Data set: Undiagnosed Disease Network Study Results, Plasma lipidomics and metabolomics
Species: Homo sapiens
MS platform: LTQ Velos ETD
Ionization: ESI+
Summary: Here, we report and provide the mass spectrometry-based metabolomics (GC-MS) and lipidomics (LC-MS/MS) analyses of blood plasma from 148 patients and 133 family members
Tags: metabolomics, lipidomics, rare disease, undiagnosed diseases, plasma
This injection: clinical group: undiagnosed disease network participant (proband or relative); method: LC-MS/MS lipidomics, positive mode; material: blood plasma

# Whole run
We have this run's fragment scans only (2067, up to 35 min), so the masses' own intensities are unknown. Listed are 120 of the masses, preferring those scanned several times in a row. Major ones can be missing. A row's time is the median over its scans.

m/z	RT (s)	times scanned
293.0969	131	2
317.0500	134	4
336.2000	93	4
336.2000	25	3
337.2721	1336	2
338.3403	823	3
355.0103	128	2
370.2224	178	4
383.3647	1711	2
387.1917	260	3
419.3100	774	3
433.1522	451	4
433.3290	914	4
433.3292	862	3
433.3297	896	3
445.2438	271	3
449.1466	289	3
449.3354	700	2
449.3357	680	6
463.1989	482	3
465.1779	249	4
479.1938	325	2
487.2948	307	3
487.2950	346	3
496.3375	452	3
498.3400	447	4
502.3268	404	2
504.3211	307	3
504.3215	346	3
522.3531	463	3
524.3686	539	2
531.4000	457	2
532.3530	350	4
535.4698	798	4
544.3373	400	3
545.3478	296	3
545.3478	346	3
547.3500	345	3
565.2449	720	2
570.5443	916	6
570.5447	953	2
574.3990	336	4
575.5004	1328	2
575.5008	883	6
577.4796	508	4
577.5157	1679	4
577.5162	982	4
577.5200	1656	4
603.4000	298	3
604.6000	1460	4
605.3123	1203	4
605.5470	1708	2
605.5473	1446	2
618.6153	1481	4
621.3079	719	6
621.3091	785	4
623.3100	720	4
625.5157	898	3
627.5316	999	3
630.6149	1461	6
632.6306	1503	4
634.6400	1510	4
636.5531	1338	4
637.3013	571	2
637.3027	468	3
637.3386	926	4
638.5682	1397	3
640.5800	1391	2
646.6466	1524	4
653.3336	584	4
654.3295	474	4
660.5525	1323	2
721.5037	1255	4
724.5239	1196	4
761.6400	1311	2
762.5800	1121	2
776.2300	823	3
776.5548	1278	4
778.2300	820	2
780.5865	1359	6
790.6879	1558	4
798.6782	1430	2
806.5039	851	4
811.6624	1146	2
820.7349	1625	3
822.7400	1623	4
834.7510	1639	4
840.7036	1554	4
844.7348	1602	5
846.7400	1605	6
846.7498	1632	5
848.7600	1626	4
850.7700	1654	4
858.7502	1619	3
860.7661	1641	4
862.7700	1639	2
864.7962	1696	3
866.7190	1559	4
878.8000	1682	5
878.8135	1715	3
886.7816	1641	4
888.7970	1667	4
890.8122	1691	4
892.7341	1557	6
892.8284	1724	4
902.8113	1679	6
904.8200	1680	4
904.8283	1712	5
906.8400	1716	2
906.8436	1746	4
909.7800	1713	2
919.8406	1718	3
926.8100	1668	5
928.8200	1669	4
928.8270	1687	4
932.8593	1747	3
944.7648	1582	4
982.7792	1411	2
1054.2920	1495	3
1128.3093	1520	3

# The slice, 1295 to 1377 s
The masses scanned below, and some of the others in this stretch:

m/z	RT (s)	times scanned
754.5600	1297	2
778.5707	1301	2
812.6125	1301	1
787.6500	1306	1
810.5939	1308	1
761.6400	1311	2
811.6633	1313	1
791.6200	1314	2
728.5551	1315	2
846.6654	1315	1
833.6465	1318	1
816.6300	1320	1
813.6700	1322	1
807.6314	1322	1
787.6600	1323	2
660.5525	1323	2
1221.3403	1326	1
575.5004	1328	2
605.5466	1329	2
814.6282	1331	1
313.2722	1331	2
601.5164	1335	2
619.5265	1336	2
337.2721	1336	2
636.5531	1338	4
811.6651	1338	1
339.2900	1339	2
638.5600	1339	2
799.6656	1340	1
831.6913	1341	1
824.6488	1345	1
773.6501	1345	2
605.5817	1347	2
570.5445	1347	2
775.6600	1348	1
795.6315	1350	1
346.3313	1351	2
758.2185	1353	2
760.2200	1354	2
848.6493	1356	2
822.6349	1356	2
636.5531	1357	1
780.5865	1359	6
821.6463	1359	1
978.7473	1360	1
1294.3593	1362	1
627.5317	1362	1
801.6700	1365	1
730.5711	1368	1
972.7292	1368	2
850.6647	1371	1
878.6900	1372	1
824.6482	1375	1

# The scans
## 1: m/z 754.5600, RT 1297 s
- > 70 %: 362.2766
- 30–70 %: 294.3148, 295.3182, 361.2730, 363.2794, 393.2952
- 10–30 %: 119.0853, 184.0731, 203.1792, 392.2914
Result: Low-mass fragments fit 119.0853 C9H11+.

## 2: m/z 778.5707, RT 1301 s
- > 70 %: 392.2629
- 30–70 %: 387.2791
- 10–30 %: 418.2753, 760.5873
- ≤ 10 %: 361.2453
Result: Tentative composition C45H81NO7P+.

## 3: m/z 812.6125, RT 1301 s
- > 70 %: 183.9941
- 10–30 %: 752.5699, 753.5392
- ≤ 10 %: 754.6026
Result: Likely the lipid PC 38:3 (C46H86NO8P, [M+H]+).
Fragment ions:
m/z 752.5699 C44H81O7P+•
m/z 753.5392 C43H78O8P+ (C3H9N lost)

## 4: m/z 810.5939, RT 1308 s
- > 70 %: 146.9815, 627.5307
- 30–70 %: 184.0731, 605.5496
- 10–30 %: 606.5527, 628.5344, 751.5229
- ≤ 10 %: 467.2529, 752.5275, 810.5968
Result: The ion is C44H86NNaO8P+. A better scan would help confirm this.
Fragment ions:
m/z 146.9815 C2H5NaO4P+
m/z 467.2529 C23H41NaO6P+
m/z 605.5496 C39H73O4+
m/z 627.5307 C39H72NaO4+
m/z 751.5229 C41H77NaO8P+ (C3H9N lost)
m/z 810.5968 C44H86NNaO8P+ precursor

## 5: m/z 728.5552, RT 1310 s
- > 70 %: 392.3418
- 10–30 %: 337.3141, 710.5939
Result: Tentative composition C41H79NO7P+.

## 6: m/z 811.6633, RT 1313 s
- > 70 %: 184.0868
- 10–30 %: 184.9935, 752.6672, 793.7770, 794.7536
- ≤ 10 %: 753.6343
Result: Likely the lipid SM 42:3;O2 (C47H91N2O6P, [M+H]+). A better scan would help confirm this.
Fragment ions:
m/z 184.0868 C13H12O+•
m/z 752.6672 C46H91NO4P+ (CHNO2 lost)

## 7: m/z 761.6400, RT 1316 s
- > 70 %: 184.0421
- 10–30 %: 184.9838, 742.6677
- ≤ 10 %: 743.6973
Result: Tentative composition C43H88N2O6P+. The selected precursor is its M+2 isotope peak.

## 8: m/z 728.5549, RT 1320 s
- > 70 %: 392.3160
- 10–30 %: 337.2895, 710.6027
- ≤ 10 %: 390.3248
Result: Tentative composition C41H79NO7P+. A better scan would help confirm this.
Fragment ions:
m/z 392.3160 C24H42NO3+

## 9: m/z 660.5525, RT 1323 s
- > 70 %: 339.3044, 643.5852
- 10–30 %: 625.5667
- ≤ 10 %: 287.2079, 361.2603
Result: Tentative composition C41H74NO5+. Some main peaks are unassigned, so the spectrum may be mixed.

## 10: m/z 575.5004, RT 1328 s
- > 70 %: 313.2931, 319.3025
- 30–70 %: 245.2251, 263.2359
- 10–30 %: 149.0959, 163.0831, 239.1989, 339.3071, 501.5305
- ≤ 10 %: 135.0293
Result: Tentative composition C37H67O4+.

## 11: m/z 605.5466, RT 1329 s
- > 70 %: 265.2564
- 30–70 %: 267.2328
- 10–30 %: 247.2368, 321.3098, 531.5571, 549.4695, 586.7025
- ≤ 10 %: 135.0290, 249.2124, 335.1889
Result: Tentative composition C39H73O4+.

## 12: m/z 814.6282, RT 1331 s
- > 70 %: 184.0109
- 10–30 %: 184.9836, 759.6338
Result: Tentative composition C46H89NO8P+. Some main peaks are unassigned, so the spectrum may be mixed.

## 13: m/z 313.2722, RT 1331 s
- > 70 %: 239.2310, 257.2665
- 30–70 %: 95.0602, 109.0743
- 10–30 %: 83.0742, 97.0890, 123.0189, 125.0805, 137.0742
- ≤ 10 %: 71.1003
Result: The ion is C19H37O3+. A better scan would help confirm this. Some main peaks are unassigned, so the spectrum may be mixed.

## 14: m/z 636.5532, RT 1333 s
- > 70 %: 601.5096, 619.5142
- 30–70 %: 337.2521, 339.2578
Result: The ion is C39H74NO5+. A better scan would help confirm this.

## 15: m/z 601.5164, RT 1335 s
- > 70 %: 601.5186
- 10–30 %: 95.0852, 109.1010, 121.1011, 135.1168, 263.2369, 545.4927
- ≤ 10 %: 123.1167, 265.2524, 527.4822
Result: Tentative composition C39H69O4+.
Fragment ions:
m/z 95.0852 C7H11+
m/z 109.1010 C8H13+
m/z 121.1011 C9H13+
m/z 123.1167 C9H15+
m/z 135.1168 C10H15+
m/z 263.2369 C18H31O+
m/z 265.2524 C18H33O+
m/z 527.4822 C36H63O2+ (C3H6O2 lost)
m/z 545.4927 C36H65O3+ (C3H4O lost)
m/z 601.5186 C39H69O4+ precursor

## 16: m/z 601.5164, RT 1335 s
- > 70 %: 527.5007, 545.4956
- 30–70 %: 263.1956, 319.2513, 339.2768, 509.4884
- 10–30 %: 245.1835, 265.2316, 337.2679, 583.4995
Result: Tentative composition C39H69O4+. A better scan would help confirm this.

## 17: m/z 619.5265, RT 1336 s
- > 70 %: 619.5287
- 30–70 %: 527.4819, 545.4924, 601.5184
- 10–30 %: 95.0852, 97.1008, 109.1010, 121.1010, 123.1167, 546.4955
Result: Tentative composition C39H71O5+.
Fragment ions:
m/z 95.0852 C7H11+
m/z 97.1008 C7H13+
m/z 109.1010 C8H13+
m/z 121.1010 C9H13+
m/z 123.1167 C9H15+
m/z 527.4819 C36H63O2+ (C3H8O3 lost)
m/z 545.4924 C36H65O3+ (C3H6O2 lost)
m/z 601.5184 C39H69O4+ (H2O lost)
m/z 619.5287 C39H71O5+ precursor

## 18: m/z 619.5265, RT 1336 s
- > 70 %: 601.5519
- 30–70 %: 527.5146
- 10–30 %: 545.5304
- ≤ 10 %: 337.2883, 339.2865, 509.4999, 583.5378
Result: Tentative composition C39H71O5+. This ion alone may not settle the call. Some main peaks are unassigned, so the spectrum may be mixed.

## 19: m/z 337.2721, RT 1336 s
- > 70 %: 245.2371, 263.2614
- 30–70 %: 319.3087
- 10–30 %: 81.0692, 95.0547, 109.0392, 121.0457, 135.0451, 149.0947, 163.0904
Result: Tentative composition C21H37O3+. Some main peaks are unassigned, so the spectrum may be mixed.

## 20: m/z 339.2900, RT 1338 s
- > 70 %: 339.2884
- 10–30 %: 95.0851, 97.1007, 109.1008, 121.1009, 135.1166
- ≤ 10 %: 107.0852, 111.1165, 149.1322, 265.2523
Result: Low-mass fragments fit 149.1322 C11H17+, 135.1166 C10H15+, 121.1009 C9H13+, 111.1165 C8H15+, 109.1008 C8H13+, 107.0852 C8H11+, 97.1007 C7H13+, 95.0851 C7H11+.

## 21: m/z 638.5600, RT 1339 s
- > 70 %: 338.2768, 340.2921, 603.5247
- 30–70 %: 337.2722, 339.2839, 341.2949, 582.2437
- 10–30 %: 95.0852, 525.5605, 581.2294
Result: Tentative composition C39H74NO5+. The selected precursor is its M+2 isotope peak.

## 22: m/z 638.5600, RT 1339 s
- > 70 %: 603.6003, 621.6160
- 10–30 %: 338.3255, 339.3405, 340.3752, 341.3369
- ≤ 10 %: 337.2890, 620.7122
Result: Tentative composition C39H74NO5+. The selected precursor is its M+2 isotope peak.

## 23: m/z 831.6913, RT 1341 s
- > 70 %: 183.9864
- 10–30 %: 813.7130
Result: Tentative composition C47H96N2O7P+. A better scan would help confirm this.

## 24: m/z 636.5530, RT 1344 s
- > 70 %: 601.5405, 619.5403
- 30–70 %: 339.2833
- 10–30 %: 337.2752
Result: Tentative composition C39H74NO5+. Some main peaks are unassigned, so the spectrum may be mixed.

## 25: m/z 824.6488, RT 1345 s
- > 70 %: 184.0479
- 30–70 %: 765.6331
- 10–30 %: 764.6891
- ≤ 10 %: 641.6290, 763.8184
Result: The ion is C48H91NO7P+. A better scan would help confirm this.

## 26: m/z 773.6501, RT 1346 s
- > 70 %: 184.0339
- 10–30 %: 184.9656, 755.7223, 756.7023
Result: Tentative composition C44H90N2O6P+. A better scan would help confirm this. Some main peaks are unassigned, so the spectrum may be mixed.

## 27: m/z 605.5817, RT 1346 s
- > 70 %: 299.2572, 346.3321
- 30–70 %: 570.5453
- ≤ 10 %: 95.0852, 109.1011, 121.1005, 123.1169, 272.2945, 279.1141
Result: Precursor loses H2O + NH3 to 570.5453. Low-mass fragments fit 123.1169 C9H15+, 121.1005 C9H13+, 109.1011 C8H13+, 95.0852 C7H11+.

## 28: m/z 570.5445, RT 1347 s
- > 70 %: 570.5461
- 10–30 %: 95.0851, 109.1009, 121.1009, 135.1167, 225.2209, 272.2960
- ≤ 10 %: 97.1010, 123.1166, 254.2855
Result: Low-mass fragments fit 135.1167 C10H15+, 123.1166 C9H15+, 121.1009 C9H13+, 109.1009 C8H13+, 97.1010 C7H13+, 95.0851 C7H11+.

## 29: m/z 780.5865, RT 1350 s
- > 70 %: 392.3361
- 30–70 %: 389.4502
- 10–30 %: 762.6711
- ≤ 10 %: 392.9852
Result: Tentative composition C45H83NO7P+.

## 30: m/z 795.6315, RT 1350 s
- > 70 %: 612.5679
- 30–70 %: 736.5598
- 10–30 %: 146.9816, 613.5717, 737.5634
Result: Likely formula C44H89N2O6P ([M+Na]+, ion C44H89N2NaO6P+).
Fragment ions:
m/z 146.9816 C2H5NaO4P+
m/z 736.5598 C41H80NNaO6P+ (C3H9N lost)

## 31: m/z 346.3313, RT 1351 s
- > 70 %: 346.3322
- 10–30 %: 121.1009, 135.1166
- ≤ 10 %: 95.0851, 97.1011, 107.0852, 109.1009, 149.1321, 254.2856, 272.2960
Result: Low-mass fragments fit 135.1166 C10H15+, 121.1009 C9H13+, 109.1009 C8H13+, 107.0852 C8H11+, 97.1011 C7H13+, 95.0851 C7H11+.

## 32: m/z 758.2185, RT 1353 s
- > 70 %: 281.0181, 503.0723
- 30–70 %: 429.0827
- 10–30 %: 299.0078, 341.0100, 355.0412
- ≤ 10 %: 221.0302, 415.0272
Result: Reads as siloxane background ion. A better scan would help confirm this.

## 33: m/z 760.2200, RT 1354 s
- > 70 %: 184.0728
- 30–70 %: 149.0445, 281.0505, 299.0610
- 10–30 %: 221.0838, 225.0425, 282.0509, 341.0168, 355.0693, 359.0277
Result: Low-mass fragments fit 149.0445 C5H9O5+.

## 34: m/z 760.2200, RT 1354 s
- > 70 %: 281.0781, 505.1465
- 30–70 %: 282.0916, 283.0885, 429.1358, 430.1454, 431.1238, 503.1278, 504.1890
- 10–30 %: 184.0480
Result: Reads as siloxane background ion. A better scan would help confirm this.

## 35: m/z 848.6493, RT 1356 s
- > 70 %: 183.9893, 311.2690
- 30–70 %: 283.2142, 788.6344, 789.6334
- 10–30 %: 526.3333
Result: Tentative composition C50H91NO7P+. A better scan would help confirm this.

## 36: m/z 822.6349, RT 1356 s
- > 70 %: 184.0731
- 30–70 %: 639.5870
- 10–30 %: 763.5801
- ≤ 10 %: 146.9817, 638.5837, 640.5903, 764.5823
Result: A weak lead: PC O-40:5, C48H88NO7P, [M+H]+.
Fragment ions:
m/z 184.0731 C5H15NO4P+
m/z 638.5837 C43H76NO2+

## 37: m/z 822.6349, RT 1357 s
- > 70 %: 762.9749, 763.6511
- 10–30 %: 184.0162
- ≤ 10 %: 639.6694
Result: Tentative composition C48H89NO7P+. A better scan would help confirm this.

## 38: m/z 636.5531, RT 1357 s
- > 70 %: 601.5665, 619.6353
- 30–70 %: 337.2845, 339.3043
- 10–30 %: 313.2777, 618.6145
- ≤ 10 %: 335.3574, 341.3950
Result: Tentative composition C39H74NO5+. Some main peaks are unassigned, so the spectrum may be mixed.

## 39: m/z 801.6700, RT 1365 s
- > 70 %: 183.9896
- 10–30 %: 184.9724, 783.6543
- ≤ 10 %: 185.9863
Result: Tentative composition C46H92N2O6P+. The selected precursor is its M+2 isotope peak.

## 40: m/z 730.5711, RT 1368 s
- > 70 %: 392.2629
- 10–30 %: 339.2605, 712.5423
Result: The ion is C41H81NO7P+. A better scan would help confirm this.

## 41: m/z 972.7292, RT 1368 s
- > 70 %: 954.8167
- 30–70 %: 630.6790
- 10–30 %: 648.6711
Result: The ion is C54H102NO13+. A better scan would help confirm this. Some main peaks are unassigned, so the spectrum may be mixed.

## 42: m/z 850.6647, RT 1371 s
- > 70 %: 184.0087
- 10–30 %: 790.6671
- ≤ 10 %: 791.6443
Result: Tentative composition C50H93NO7P+. A better scan would help confirm this.

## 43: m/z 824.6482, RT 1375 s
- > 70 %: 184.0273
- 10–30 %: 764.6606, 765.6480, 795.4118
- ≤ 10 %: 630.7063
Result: Likely formula C48H92NO8P ([M+H-H2O]+, ion C48H91NO7P+). A better scan would help confirm this.
Fragment ions:
m/z 184.0273 C8H9O3P+•
m/z 765.6480 C47H90O5P+ (CHNO2 lost)

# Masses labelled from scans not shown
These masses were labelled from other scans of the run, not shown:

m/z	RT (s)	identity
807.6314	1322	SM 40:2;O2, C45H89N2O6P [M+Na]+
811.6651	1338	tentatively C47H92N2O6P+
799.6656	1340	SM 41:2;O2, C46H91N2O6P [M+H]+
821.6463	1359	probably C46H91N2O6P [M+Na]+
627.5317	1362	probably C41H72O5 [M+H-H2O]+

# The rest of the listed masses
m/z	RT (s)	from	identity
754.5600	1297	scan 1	not assigned
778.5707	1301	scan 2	tentatively C45H81NO7P+
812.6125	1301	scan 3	likely PC 38:3, C46H86NO8P [M+H]+
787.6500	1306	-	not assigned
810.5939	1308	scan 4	probably C44H86NNaO8P+
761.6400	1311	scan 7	perhaps an isotope peak of C43H88N2O6P+
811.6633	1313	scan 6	likely SM 42:3;O2, C47H91N2O6P [M+H]+
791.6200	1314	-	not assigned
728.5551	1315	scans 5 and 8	tentatively C41H79NO7P+
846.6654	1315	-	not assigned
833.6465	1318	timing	probably [M+Na]+ of the molecule that gives 811.6633 (likely SM 42:3;O2)
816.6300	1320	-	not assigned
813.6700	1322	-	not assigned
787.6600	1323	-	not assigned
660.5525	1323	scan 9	tentatively C41H74NO5+ (the spectrum may be mixed)
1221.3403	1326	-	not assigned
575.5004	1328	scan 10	tentatively C37H67O4+
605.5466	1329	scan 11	tentatively C39H73O4+
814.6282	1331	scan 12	tentatively C46H89NO8P+ (the spectrum may be mixed)
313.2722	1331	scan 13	probably C19H37O3+ (the spectrum may be mixed)
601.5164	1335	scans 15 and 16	tentatively C39H69O4+
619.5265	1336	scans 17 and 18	tentatively C39H71O5+
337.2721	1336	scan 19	tentatively C21H37O3+ (the spectrum may be mixed)
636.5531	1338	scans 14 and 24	probably C39H74NO5+
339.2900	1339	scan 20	not assigned
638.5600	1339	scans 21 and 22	perhaps an isotope peak of C39H74NO5+
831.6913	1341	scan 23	tentatively C47H96N2O7P+
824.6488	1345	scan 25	probably C48H91NO7P+
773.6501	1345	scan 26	tentatively C44H90N2O6P+ (the spectrum may be mixed)
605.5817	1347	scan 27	not assigned
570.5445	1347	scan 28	not assigned
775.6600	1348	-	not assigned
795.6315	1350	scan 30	probably C44H89N2O6P [M+Na]+
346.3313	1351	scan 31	not assigned
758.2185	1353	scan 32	probably a siloxane background ion
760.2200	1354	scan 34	probably a siloxane background ion
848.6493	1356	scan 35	tentatively C50H91NO7P+
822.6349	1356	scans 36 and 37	tentatively PC O-40:5, C48H88NO7P [M+H]+
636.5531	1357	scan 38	tentatively C39H74NO5+ (the spectrum may be mixed)
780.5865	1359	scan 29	tentatively C45H83NO7P+
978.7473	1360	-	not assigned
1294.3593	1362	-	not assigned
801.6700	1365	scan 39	perhaps an isotope peak of C46H92N2O6P+
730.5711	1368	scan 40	probably C41H81NO7P+
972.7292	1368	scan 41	probably C54H102NO13+ (the spectrum may be mixed)
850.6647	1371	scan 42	tentatively C50H93NO7P+
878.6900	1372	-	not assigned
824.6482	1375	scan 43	probably C48H92NO8P [M+H-H2O]+

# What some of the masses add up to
- At 1313 s, 2 masses probably come from one molecule, likely SM 42:3;O2 (C47H91N2O6P): 811.6633 [M+H]+ and 833.6465 [M+Na]+.